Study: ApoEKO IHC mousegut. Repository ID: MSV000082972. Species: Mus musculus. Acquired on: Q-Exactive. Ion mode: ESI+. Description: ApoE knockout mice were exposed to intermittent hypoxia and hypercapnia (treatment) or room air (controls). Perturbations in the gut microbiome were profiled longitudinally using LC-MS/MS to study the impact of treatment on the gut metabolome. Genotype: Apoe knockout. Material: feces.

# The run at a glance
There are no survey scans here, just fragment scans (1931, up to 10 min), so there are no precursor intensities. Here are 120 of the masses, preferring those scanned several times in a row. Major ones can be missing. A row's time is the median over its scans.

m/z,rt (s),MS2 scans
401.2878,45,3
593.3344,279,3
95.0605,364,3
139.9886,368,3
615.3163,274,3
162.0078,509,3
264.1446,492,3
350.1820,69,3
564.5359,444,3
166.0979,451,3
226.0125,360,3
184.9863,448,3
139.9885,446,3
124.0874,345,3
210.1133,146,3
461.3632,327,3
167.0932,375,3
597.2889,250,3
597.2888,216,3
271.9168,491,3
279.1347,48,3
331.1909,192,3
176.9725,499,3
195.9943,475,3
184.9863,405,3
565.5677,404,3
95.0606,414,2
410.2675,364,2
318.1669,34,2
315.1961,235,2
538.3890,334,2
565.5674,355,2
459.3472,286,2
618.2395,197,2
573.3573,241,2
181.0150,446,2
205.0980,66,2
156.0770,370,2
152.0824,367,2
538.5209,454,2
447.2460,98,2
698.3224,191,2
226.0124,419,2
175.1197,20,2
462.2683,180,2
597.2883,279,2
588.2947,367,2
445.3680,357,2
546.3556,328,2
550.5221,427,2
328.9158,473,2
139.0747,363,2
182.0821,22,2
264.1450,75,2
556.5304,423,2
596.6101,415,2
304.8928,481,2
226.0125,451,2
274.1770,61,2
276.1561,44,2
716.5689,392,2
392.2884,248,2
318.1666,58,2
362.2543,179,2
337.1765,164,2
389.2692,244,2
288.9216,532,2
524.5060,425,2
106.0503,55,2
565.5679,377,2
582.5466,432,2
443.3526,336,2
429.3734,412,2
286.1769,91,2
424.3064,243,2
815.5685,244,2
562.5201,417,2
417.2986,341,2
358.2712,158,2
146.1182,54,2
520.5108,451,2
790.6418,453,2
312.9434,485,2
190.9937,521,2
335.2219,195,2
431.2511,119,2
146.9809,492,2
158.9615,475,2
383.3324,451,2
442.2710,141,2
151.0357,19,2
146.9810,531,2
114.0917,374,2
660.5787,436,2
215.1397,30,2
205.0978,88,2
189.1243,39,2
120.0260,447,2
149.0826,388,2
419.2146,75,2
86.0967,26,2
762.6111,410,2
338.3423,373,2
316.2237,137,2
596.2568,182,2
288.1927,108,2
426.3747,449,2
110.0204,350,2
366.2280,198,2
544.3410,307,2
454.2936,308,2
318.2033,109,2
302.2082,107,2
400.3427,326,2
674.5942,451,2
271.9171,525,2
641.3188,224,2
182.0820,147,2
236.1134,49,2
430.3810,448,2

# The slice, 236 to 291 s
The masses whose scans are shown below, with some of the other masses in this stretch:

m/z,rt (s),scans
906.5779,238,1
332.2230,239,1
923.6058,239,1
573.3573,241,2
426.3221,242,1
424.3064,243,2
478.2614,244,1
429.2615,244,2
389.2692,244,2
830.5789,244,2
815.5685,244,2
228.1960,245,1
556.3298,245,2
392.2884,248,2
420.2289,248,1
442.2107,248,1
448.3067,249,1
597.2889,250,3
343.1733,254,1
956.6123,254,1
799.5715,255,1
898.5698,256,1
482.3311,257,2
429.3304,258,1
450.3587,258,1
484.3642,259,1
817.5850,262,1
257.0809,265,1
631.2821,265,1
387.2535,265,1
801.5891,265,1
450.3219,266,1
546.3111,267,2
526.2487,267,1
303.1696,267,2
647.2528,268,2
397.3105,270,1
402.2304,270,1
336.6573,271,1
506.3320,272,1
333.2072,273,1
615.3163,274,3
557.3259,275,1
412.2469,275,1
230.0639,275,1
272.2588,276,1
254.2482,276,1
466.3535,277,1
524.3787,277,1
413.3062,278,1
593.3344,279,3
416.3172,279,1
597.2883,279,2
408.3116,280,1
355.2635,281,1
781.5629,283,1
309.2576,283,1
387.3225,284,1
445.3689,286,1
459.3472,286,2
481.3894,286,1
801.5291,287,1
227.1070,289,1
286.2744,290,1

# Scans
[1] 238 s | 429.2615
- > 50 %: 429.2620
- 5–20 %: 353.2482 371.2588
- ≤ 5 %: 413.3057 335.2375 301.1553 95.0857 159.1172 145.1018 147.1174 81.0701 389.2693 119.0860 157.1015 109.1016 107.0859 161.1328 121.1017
Ion C24H38NaO5+, likely [M+Na]+ of C24H38O5; structure open. Confidence 0.96. Class: Steroids and steroid derivatives.
Peak assignments:
81.0701 C6H9+
95.0857 C7H11+
107.0859 C8H11+
109.1016 C8H13+
119.0860 C9H11+
121.1017 C9H13+
145.1018 C11H13+
147.1174 C11H15+
157.1015 C12H13+
159.1172 C12H15+
161.1328 C12H17+
335.2375 C24H31O+
353.2482 C24H33O2+
371.2588 C24H35O3+
389.2693 C24H37O4+ (HNaO lost)
429.2620 C24H38NaO5+ precursor
Candidates for C24H38O5 [M+Na]+, with the chance of each:
3alpha,6beta,7beta-Trihydroxy-5beta-chol-22-en-24-oic Acid, CC(C=CC(=O)O)C1CCC2C3C(O)C(O)C4CC(O)CCC4(C)C3CCC12C: 0.09
7-Ketodeoxycholic acid, CC(CCC(=O)O)C1CCC2C3C(=O)CC4CC(O)CCC4(C)C3CC(O)C12C: 0.09
other: 0.82

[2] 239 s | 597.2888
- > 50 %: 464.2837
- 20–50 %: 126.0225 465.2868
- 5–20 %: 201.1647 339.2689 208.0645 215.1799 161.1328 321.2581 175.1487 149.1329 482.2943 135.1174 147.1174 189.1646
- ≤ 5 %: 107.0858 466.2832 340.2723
[M+NH4]+ of C26H45NO9S2: Taurochenodeoxycholic acid 3-sulfate, CC(CCC(=O)NCCS(=O)(=O)O)C1CCC2C3C(O)CC4CC(OS(=O)(=O)O)CCC4(C)C3CCC12C, or an isomer much like it. Confidence 0.91. Class: Steroids and steroid derivatives.
Peak assignments:
107.0858 C8H11+
126.0225 C2H8NO3S+
135.1174 C10H15+
147.1174 C11H15+
149.1329 C11H17+
161.1328 C12H17+
175.1487 C13H19+
189.1646 C14H21+
201.1647 C15H21+
208.0645 C7H14NO4S+
215.1799 C16H23+
339.2689 C24H35O+
Candidates for C26H45NO9S2 [M+NH4]+, with the chance of each:
Taurochenodeoxycholic acid 3-sulfate, CC(CCC(=O)NCCS(=O)(=O)O)C1CCC2C3C(O)CC4CC(OS(=O)(=O)O)CCC4(C)C3CCC12C: 0.38
Taurochenodeoxycholic acid 7-sulfate, CC(CCC(=O)NCCS(=O)(=O)O)C1CCC2C3C(OS(=O)(=O)O)CC4CC(O)CCC4(C)C3CCC12C: 0.12
taurodeoxycholic acid 3-sulfate, CC(CCC(=O)NCCS(=O)(=O)O)C1CCC2C3CCC4CC(OS(=O)(=O)O)CCC4(C)C3CC(O)C12C: 0.09
other: 0.41

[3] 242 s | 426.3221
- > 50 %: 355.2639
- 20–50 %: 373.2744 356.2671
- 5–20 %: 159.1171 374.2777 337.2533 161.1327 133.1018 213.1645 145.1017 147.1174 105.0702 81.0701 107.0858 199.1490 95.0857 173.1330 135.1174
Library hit: cholic acid; C24H40O5; [M+NH4]+; CC(CCC(=O)O)C1CCC2C3C(O)CC4CC(O)CCC4(C)C3CC(O)C12C. Compound class: Steroids and steroid derivatives.
Peak assignments:
81.0701 C6H9+
95.0857 C7H11+
105.0702 C8H9+
107.0858 C8H11+
133.1018 C10H13+
135.1174 C10H15+
145.1017 C11H13+
147.1174 C11H15+
159.1171 C12H15+
161.1327 C12H17+
173.1330 C13H17+
199.1490 C15H19+
213.1645 C16H21+
337.2533 C24H33O+
355.2639 C24H35O2+
373.2744 C24H37O3+ (2 H2O + NH3 lost)

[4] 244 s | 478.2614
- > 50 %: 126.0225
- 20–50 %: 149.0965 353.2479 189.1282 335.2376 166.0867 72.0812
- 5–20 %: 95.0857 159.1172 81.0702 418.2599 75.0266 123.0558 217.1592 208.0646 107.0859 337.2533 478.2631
Ion formula probably C26H40NO5S+. Confidence 0.76. Class: Steroids and steroid derivatives.
Peak assignments:
72.0812 C4H10N+
75.0266 C3H7S+
81.0702 C6H9+
95.0857 C7H11+
107.0859 C8H11+
126.0225 C2H8NO3S+
149.0965 C10H13O+
159.1172 C12H15+
166.0867 C9H12NO2+
189.1282 C13H17O+
208.0646 C7H14NO4S+
217.1592 C15H21O+
335.2376 C24H31O+
337.2533 C24H33O+ (C2H7NO4S lost)
353.2479 C24H33O2+ (C2H7NO3S lost)
418.2599 C24H36NO5+ (C2H4S lost)
478.2631 C26H40NO5S+ precursor

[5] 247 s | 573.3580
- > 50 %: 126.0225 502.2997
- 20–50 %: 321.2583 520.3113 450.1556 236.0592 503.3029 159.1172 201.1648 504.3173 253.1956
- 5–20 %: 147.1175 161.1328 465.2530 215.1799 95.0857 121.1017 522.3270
Ion C29H53N2O7S+, likely [M+NH4]+ of C29H49NO7S; structure open. Confidence 0.90. Class: Steroids and steroid derivatives.
Peak assignments:
95.0857 C7H11+
121.1017 C9H13+
126.0225 C2H8NO3S+
147.1175 C11H15+
159.1172 C12H15+
161.1328 C12H17+
201.1648 C15H21+
215.1799 C16H23+
236.0592 C8H14NO5S+
253.1956 C19H25+
321.2583 C16H37N2O2S+
502.2997 C29H44NO4S+
520.3113 C29H46NO5S+ (2 H2O + NH3 lost)

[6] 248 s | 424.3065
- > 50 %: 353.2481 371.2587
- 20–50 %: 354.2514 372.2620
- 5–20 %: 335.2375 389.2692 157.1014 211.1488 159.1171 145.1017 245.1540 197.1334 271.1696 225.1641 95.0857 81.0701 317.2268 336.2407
Appears at about the same time as scan 1, and together they fit one molecule, C24H38O5, as [M+Na]+ there and [M+NH4]+ here. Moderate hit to 3-Dehydrocholic acid, CC(CCC(=O)O)C1CCC2C3C(O)CC4CC(=O)CCC4(C)C3CC(O)C12C; C24H38O5 as [M+NH4]+. The formula is firmer than the structure. Compound class: Lipids and lipid-like molecules / Steroids and steroid derivatives.
Peak assignments:
81.0701 C6H9+
95.0857 C7H11+
145.1017 C11H13+
157.1014 C12H13+
159.1171 C12H15+
197.1334 C15H17+
211.1488 C16H19+
225.1641 C17H21+
335.2375 C24H31O+
353.2481 C24H33O2+
371.2587 C24H35O3+ (2 H2O + NH3 lost)

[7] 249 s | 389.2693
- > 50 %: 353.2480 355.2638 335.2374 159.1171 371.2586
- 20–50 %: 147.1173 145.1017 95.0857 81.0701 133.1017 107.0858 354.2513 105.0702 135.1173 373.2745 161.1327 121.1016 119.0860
Comes out with scan 6, and together they fit one molecule, C24H38O5, as [M+NH4]+ there and [M+H-H2O]+ here. That would make the ion C24H37O4+.
Peak assignments:
81.0701 C6H9+
95.0857 C7H11+
105.0702 C8H9+
107.0858 C8H11+
119.0860 C9H11+
121.1016 C9H13+
133.1017 C10H13+
135.1173 C10H15+
145.1017 C11H13+
147.1173 C11H15+
159.1171 C12H15+
161.1327 C12H17+
335.2374 C24H31O+ (3 H2O lost)
353.2480 C24H33O2+ (2 H2O lost)
371.2586 C24H35O3+ (H2O lost)

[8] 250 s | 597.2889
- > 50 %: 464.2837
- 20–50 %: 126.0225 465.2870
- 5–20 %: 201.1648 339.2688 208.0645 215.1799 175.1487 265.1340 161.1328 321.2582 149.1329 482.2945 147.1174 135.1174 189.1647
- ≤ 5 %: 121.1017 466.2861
[M+NH4]+ of C26H45NO9S2: Taurochenodeoxycholic acid 3-sulfate, CC(CCC(=O)NCCS(=O)(=O)O)C1CCC2C3C(O)CC4CC(OS(=O)(=O)O)CCC4(C)C3CCC12C, or an isomer much like it. Confidence 0.91. Class: Steroids and steroid derivatives.
Peak assignments:
121.1017 C9H13+
126.0225 C2H8NO3S+
135.1174 C10H15+
147.1174 C11H15+
149.1329 C11H17+
161.1328 C12H17+
175.1487 C13H19+
189.1647 C14H21+
201.1648 C15H21+
208.0645 C7H14NO4S+
215.1799 C16H23+
265.1340 C17H17N2O+
339.2688 C24H35O+
Candidates for C26H45NO9S2 [M+NH4]+, with the chance of each:
Taurochenodeoxycholic acid 3-sulfate, CC(CCC(=O)NCCS(=O)(=O)O)C1CCC2C3C(O)CC4CC(OS(=O)(=O)O)CCC4(C)C3CCC12C: 0.38
Taurochenodeoxycholic acid 7-sulfate, CC(CCC(=O)NCCS(=O)(=O)O)C1CCC2C3C(OS(=O)(=O)O)CC4CC(O)CCC4(C)C3CCC12C: 0.12
taurodeoxycholic acid 3-sulfate, CC(CCC(=O)NCCS(=O)(=O)O)C1CCC2C3CCC4CC(OS(=O)(=O)O)CCC4(C)C3CC(O)C12C: 0.09
other: 0.41

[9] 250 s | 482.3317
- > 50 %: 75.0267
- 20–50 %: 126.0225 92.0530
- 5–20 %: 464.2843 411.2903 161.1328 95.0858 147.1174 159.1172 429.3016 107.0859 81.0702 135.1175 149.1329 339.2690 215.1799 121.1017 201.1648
Ion C27H48NO4S+, likely [M+H]+ of C27H47NO4S; structure open. Confidence 0.96. Class: Steroids and steroid derivatives.
Peak assignments:
75.0267 C3H7S+
81.0702 C6H9+
92.0530 C3H10NS+
95.0858 C7H11+
107.0859 C8H11+
121.1017 C9H13+
126.0225 C2H8NO3S+
135.1175 C10H15+
147.1174 C11H15+
149.1329 C11H17+
159.1172 C12H15+
161.1328 C12H17+
201.1648 C15H21+
215.1799 C16H23+
339.2690 C24H35O+
Candidates for C27H47NO4S [M+H]+, with the chance of each:
CSCCNC(=O)CCC(C)C1CCC2C3C(O)C(O)C4CC(O)CCC4(C)C3CCC12C: 0.46
CSCCNC(=O)CCC(C)C1CCC2C3C(O)CC4CC(O)CCC4(C)C3CC(O)C12C: 0.16
other: 0.38

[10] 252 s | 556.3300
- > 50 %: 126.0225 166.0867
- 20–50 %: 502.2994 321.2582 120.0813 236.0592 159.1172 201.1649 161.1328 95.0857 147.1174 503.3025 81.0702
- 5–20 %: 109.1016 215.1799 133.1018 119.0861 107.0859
Appears at about the same time as scan 5, and the two masses fit one molecule, C29H49NO7S, as [M+NH4]+ there and [M+H]+ here. The ion is then C29H50NO7S+.
Peak assignments:
81.0702 C6H9+
95.0857 C7H11+
107.0859 C8H11+
109.1016 C8H13+
119.0861 C9H11+
120.0813 C8H10N+
126.0225 C2H8NO3S+
133.1018 C10H13+
147.1174 C11H15+
159.1172 C12H15+
161.1328 C12H17+
166.0867 C9H12NO2+
201.1649 C15H21+
215.1799 C16H23+
236.0592 C8H14NO5S+
502.2994 C29H44NO4S+ (3 H2O lost)

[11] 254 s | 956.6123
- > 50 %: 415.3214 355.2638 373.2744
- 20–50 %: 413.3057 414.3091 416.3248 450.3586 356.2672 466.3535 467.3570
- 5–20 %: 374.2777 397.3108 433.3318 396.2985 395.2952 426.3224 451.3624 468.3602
Not annotated.

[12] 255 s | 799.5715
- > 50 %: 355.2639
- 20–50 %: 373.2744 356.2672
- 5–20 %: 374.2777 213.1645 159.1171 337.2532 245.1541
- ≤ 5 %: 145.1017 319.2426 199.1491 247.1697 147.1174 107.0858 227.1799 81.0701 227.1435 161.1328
Ion formula probably C48H79O9+. This ion alone may not settle the call. Confidence 0.89.
Peak assignments:
145.1017 C11H13+
147.1174 C11H15+
159.1171 C12H15+
199.1491 C15H19+
213.1645 C16H21+
245.1541 C16H21O2+
247.1697 C16H23O2+
319.2426 C24H31+
337.2532 C24H33O+
355.2639 C24H35O2+
373.2744 C24H37O3+

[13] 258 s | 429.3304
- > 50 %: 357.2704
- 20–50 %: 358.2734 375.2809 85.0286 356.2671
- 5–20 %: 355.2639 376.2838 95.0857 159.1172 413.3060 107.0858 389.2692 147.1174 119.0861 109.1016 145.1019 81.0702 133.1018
Small ions: 159.1172 C12H15+, 147.1174 C11H15+, 145.1019 C11H13+, 133.1018 C10H13+, 119.0861 C9H11+, 109.1016 C8H13+, 107.0858 C8H11+, 95.0857 C7H11+, 85.0286 C4H5O2+, 81.0702 C6H9+.

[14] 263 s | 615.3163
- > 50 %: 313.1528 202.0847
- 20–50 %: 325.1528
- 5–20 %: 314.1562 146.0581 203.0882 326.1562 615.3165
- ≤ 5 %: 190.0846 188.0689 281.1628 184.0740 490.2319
[M+Na]+ of C33H44N4O6, probably Urobilinogen, CCC1=C(C)C(Cc2[nH]c(Cc3[nH]c(CC4NC(=O)C(C)=C4CC)c(C)c3CCC(=O)O)c(CCC(=O)O)c2C)NC1=O. Confidence 0.73. Class: Tetrapyrroles and derivatives.
Peak assignments:
146.0581 C7H9NNaO+
188.0689 C9H11NNaO2+
190.0846 C9H13NNaO2+
202.0847 C10H13NNaO2+
615.3165 C33H44N4NaO6+ precursor
Candidates for C33H44N4O6 [M+Na]+, with the chance of each:
Urobilinogen, CCC1=C(C)C(Cc2[nH]c(Cc3[nH]c(CC4NC(=O)C(C)=C4CC)c(C)c3CCC(=O)O)c(CCC(=O)O)c2C)NC1=O: 0.73
CCC1=C(C)C(Cc2[nH]c(Cc3[nH]c(CC4NC(=O)C(CC)=C4C)c(C)c3CCC(=O)O)c(CCC(=O)O)c2C)NC1=O: 0.08
other: 0.19

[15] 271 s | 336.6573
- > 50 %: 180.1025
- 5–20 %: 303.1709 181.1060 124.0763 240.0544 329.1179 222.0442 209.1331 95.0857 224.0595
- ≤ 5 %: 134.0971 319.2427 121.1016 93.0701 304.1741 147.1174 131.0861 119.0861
Small ions: 124.0763 C7H10NO+, 95.0857 C7H11+.

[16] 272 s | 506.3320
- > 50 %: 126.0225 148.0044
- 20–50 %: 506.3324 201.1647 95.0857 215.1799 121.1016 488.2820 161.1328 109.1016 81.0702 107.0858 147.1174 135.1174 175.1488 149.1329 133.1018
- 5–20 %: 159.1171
Ion formula C29H48NO4S+; adduct and structure open. Confidence 0.94. Class: Steroids and steroid derivatives. This scan alone may not settle the call.
Peak assignments:
81.0702 C6H9+
95.0857 C7H11+
107.0858 C8H11+
109.1016 C8H13+
121.1016 C9H13+
126.0225 C2H8NO3S+
133.1018 C10H13+
135.1174 C10H15+
147.1174 C11H15+
149.1329 C11H17+
159.1171 C12H15+
161.1328 C12H17+
175.1488 C13H19+
201.1647 C15H21+
215.1799 C16H23+
506.3324 C29H48NO4S+ precursor

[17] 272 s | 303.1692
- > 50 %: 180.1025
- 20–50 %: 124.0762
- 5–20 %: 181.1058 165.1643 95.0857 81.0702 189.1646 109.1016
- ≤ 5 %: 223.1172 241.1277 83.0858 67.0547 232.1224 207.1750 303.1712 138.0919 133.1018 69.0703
Ion formula probably C17H23N2O3+. Confidence 0.53.
Peak assignments:
81.0702 C6H9+
95.0857 C7H11+
109.1016 C8H13+ (C9H10N2O3 lost)
124.0762 C7H10NO+ (C10H13NO2 lost)
180.1025 C10H14NO2+ (C7H9NO lost)
189.1646 C14H21+ (C3H2N2O3 lost)
303.1712 C17H23N2O3+ precursor

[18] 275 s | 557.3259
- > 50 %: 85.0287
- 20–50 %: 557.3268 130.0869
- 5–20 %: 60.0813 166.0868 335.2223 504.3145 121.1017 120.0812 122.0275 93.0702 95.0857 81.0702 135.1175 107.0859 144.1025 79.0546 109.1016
Small ions: 144.1025 C7H14NO2+, 135.1175 C10H15+, 130.0869 C6H12NO2+, 121.1017 C9H13+, 120.0812 C8H10N+, 109.1016 C8H13+, 107.0859 C8H11+, 95.0857 C7H11+, 93.0702 C7H9+, 85.0287 C4H5O2+, 81.0702 C6H9+, 79.0546 C6H7+, 60.0813 C3H10N+. Commonly read as 85.0287 (the acylcarnitine marker), though other structures fit. Ranked ion formulas (unconfirmed): C28H49N2O7S+, score 0.13.

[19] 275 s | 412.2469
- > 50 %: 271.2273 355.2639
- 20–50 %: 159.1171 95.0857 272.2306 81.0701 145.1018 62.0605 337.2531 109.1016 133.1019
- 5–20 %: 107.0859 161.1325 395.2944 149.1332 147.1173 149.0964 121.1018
[M+H]+ of LPE 13:0, C18H38NO7P (rule-based lipid annotation).
Peak assignments:
62.0605 C2H8NO+
81.0701 C6H9+
95.0857 C7H11+
107.0859 C8H11+
109.1016 C8H13+
121.1018 C9H13+
133.1019 C10H13+
145.1018 C11H13+
147.1173 C11H15+
149.0964 C10H13O+
149.1332 C11H17+
159.1171 C12H15+
161.1325 C12H17+
271.2273 C16H31O3+ (C2H8NO4P lost)

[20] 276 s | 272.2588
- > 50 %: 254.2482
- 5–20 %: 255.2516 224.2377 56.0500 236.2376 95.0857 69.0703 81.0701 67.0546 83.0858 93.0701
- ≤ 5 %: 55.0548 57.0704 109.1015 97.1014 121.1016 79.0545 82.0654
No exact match. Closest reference: SPB 17:1;O2 ([M+H]+ 286.2741), shifted by -14.0157 (-CH2). Ion C16H34NO2+, neutral C16H33NO2. Reads as one CH2 fewer (demethylated form or lower homolog). The scaffold is a hypothesis.
Peak assignments:
55.0548 C4H7+
56.0500 C3H6N+
57.0704 C4H9+
67.0546 C5H7+
69.0703 C5H9+
79.0545 C6H7+
81.0701 C6H9+
82.0654 C5H8N+
83.0858 C6H11+ (C10H23NO2 lost)
93.0701 C7H9+
95.0857 C7H11+
97.1014 C7H13+ (C9H21NO2 lost)
109.1015 C8H13+
121.1016 C9H13+
224.2377 C15H30N+ (CH4O2 lost)
236.2376 C16H30N+ (2 H2O lost)
254.2482 C16H32NO+ (H2O lost)

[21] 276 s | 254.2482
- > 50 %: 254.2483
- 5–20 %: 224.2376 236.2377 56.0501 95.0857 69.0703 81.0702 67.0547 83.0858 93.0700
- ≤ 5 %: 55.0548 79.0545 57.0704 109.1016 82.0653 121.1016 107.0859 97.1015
Elutes with scan 20, and the two masses fit one molecule, C16H33NO2, as [M+H]+ there and [M+H-H2O]+ here. The ion is then C16H32NO+.
Peak assignments:
55.0548 C4H7+ (C12H25NO lost)
56.0501 C3H6N+ (C13H26O lost)
57.0704 C4H9+ (C12H23NO lost)
67.0547 C5H7+ (C11H25NO lost)
69.0703 C5H9+ (C11H23NO lost)
79.0545 C6H7+
81.0702 C6H9+ (C10H23NO lost)
82.0653 C5H8N+ (C11H24O lost)
83.0858 C6H11+ (C10H21NO lost)
93.0700 C7H9+
95.0857 C7H11+ (C9H21NO lost)
97.1015 C7H13+ (C9H19NO lost)
107.0859 C8H11+
109.1016 C8H13+ (C8H19NO lost)
121.1016 C9H13+
224.2376 C15H30N+ (CH2O lost)
236.2377 C16H30N+ (H2O lost)
254.2483 C16H32NO+ precursor

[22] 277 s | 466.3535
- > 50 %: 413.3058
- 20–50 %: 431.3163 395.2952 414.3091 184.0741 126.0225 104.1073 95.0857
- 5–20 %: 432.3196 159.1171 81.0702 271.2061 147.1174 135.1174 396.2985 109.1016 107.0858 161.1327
Level 4: C27H48NO5+.
Peak assignments:
81.0702 C6H9+
95.0857 C7H11+
104.1073 C5H14NO+
107.0858 C8H11+
109.1016 C8H13+
135.1174 C10H15+
147.1174 C11H15+
159.1171 C12H15+
161.1327 C12H17+
395.2952 C27H39O2+
413.3058 C27H41O3+ (2 H2O + NH3 lost)
431.3163 C27H43O4+ (H2O + NH3 lost)

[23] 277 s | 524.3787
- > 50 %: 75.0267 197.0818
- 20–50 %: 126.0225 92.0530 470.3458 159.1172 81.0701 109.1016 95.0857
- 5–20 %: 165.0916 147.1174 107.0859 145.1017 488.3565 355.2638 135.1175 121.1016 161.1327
Level 4: C30H53NO4S | [M+H]+.
Peak assignments:
75.0267 C3H7S+
81.0701 C6H9+
92.0530 C3H10NS+
95.0857 C7H11+
107.0859 C8H11+
109.1016 C8H13+
121.1016 C9H13+
126.0225 C2H8NO3S+
135.1175 C10H15+
145.1017 C11H13+
147.1174 C11H15+
159.1172 C12H15+
161.1327 C12H17+
165.0916 C10H13O2+
197.0818 C10H13O4+
470.3458 C30H48NOS+ (3 H2O lost)
488.3565 C30H50NO2S+ (2 H2O lost)

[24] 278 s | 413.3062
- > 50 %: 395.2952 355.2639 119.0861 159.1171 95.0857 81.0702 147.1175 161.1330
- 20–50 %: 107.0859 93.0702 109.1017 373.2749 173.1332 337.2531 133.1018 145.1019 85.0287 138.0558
Ion formula C27H41O3+; adduct and structure open. Confidence 0.99. Class: Steroids and steroid derivatives.
Peak assignments:
81.0702 C6H9+
85.0287 C4H5O2+
93.0702 C7H9+
95.0857 C7H11+
107.0859 C8H11+
109.1017 C8H13+
119.0861 C9H11+
133.1018 C10H13+
145.1019 C11H13+
147.1175 C11H15+
159.1171 C12H15+
161.1330 C12H17+
173.1332 C13H17+
337.2531 C24H33O+ (C3H8O2 lost)
355.2639 C24H35O2+ (C3H6O lost)
373.2749 C24H37O3+ (C3H4 lost)
395.2952 C27H39O2+ (H2O lost)

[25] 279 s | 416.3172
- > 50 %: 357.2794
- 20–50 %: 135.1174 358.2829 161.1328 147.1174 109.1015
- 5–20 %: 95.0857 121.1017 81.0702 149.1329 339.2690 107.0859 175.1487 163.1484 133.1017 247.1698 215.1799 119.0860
Ion formula C26H42NO3+; adduct and structure open. Confidence 0.96. Class: Steroids and steroid derivatives.
Peak assignments:
81.0702 C6H9+
95.0857 C7H11+
107.0859 C8H11+
109.1015 C8H13+
119.0860 C9H11+
121.1017 C9H13+
133.1017 C10H13+
135.1174 C10H15+
147.1174 C11H15+
149.1329 C11H17+
161.1328 C12H17+
163.1484 C12H19+
175.1487 C13H19+
215.1799 C16H23+
247.1698 C16H23O2+ (C10H19NO lost)
339.2690 C24H35O+ (C2H7NO2 lost)
357.2794 C24H37O2+ (C2H5NO lost)

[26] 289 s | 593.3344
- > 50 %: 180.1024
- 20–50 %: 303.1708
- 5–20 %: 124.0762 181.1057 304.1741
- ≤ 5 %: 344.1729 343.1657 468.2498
This mass peaks at the same time as that of scan 14, and together they fit one molecule, C33H44N4O6, as [M+Na]+ there and [M+H]+ here. [M+H]+ of C33H44N4O6; best candidate, uncertain: Urobilinogen, CCC1=C(C)C(Cc2[nH]c(Cc3[nH]c(CC4NC(=O)C(C)=C4CC)c(C)c3CCC(=O)O)c(CCC(=O)O)c2C)NC1=O. Confidence 0.65. Class: Tetrapyrroles and derivatives.
Peak assignments:
124.0762 C7H10NO+
180.1024 C10H14NO2+
303.1708 C17H23N2O3+
Candidates for C33H44N4O6 [M+H]+, with the chance of each:
Urobilinogen, CCC1=C(C)C(Cc2[nH]c(Cc3[nH]c(CC4NC(=O)C(C)=C4CC)c(C)c3CCC(=O)O)c(CCC(=O)O)c2C)NC1=O: 0.65
CCC1=C(C)C(Cc2[nH]c(Cc3[nH]c(CC4NC(=O)C(CC)=C4C)c(C)c3CCC(=O)O)c(CCC(=O)O)c2C)NC1=O: 0.06
other: 0.29

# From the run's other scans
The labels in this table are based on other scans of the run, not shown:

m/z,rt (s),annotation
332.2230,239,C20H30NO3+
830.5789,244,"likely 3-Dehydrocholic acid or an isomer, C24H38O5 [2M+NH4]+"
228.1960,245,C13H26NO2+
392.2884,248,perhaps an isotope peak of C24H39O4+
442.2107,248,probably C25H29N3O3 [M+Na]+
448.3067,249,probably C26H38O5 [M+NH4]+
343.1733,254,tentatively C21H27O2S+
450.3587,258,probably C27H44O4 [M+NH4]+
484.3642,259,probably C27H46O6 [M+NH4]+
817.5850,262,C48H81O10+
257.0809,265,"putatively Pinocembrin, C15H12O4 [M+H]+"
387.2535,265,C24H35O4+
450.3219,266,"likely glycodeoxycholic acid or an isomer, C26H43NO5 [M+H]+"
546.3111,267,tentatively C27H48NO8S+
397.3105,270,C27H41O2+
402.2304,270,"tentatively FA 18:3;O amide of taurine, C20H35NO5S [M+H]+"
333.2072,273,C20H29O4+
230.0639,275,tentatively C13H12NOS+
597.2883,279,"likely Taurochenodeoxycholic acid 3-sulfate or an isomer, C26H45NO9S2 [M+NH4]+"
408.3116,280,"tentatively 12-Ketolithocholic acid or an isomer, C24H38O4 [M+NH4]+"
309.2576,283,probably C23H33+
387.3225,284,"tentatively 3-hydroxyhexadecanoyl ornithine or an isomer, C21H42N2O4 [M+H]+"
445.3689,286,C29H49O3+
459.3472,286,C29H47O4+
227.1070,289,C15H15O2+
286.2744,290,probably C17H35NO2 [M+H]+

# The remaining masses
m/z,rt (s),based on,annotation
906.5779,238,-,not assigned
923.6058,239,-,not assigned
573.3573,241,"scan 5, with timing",probably [M+NH4]+ of the molecule that gives 556.3298 (C29H49NO7S)
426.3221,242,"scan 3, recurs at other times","putatively cholic acid, C24H40O5 [M+NH4]+ (perhaps background, or a peak's tail)"
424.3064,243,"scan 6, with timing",probably [M+NH4]+ of the molecule that gives 830.5789 (likely 3-Dehydrocholic acid or an isomer)
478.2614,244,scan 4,tentatively C26H40NO5S+
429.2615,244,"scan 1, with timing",probably [M+Na]+ of the molecule that gives 830.5789 (likely 3-Dehydrocholic acid or an isomer)
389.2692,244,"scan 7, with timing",probably [M+H-H2O]+ of the molecule that gives 830.5789 (likely 3-Dehydrocholic acid or an isomer)
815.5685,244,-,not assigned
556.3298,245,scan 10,probably C29H49NO7S [M+H]+
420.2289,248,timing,probably [M+H]+ of the molecule that gives 442.2107 (C25H29N3O3)
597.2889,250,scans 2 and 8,"Taurochenodeoxycholic acid 3-sulfate or an isomer, C26H45NO9S2 [M+NH4]+"
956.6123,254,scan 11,not assigned
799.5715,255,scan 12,tentatively C48H79O9+
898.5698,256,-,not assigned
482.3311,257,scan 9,probably C27H47NO4S [M+H]+
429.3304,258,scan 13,not assigned
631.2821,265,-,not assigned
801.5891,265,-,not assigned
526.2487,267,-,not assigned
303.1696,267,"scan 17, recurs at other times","tentatively C17H23N2O3+ (perhaps background, or a peak's tail)"
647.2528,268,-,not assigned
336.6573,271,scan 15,not assigned
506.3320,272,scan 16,probably C29H48NO4S+
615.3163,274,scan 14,"likely Urobilinogen, C33H44N4O6 [M+Na]+"
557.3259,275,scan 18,not assigned
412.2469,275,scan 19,"LPE 13:0, C18H38NO7P [M+H]+"
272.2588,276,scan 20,probably C16H33NO2 [M+H]+
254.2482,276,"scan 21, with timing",probably [M+H-H2O]+ of the molecule that gives 272.2588 (C16H33NO2)
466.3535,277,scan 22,C27H48NO5+
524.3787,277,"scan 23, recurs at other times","probably C30H53NO4S [M+H]+ (perhaps background, or a peak's tail)"
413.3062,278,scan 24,C27H41O3+
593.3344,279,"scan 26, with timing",probably [M+H]+ of the molecule that gives 615.3163 (likely Urobilinogen)
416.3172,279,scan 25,C26H42NO3+
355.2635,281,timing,probably [M+H-2H2O]+ of the molecule that gives 408.3116 (tentatively 12-Ketolithocholic acid or an isomer)
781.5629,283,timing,probably [2M+H]+ of the molecule that gives 408.3116 (tentatively 12-Ketolithocholic acid or an isomer)
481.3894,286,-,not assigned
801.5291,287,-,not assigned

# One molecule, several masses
- At 244 s, 4 masses probably come from one molecule, likely 3-Dehydrocholic acid or an isomer (C24H38O5): 830.5789 [2M+NH4]+, 429.2615 [M+Na]+, 424.3064 [M+NH4]+ and 389.2692 [M+H-H2O]+.
- At 245 s, 2 masses probably come from one molecule, C29H49NO7S: 556.3298 [M+H]+ and 573.3573 [M+NH4]+.
- At 248 s, 2 masses probably come from one molecule, C25H29N3O3: 442.2107 [M+Na]+ and 420.2289 [M+H]+.
- At 274 s, 2 masses probably come from one molecule, likely Urobilinogen (C33H44N4O6): 615.3163 [M+Na]+ and 593.3344 [M+H]+.
- At 276 s, 2 masses probably come from one molecule, C16H33NO2: 272.2588 [M+H]+ and 254.2482 [M+H-H2O]+.
- At 280 s, 3 masses probably come from one molecule, tentatively 12-Ketolithocholic acid or an isomer (C24H38O4): 408.3116 [M+NH4]+, 355.2635 [M+H-2H2O]+ and 781.5629 [2M+H]+.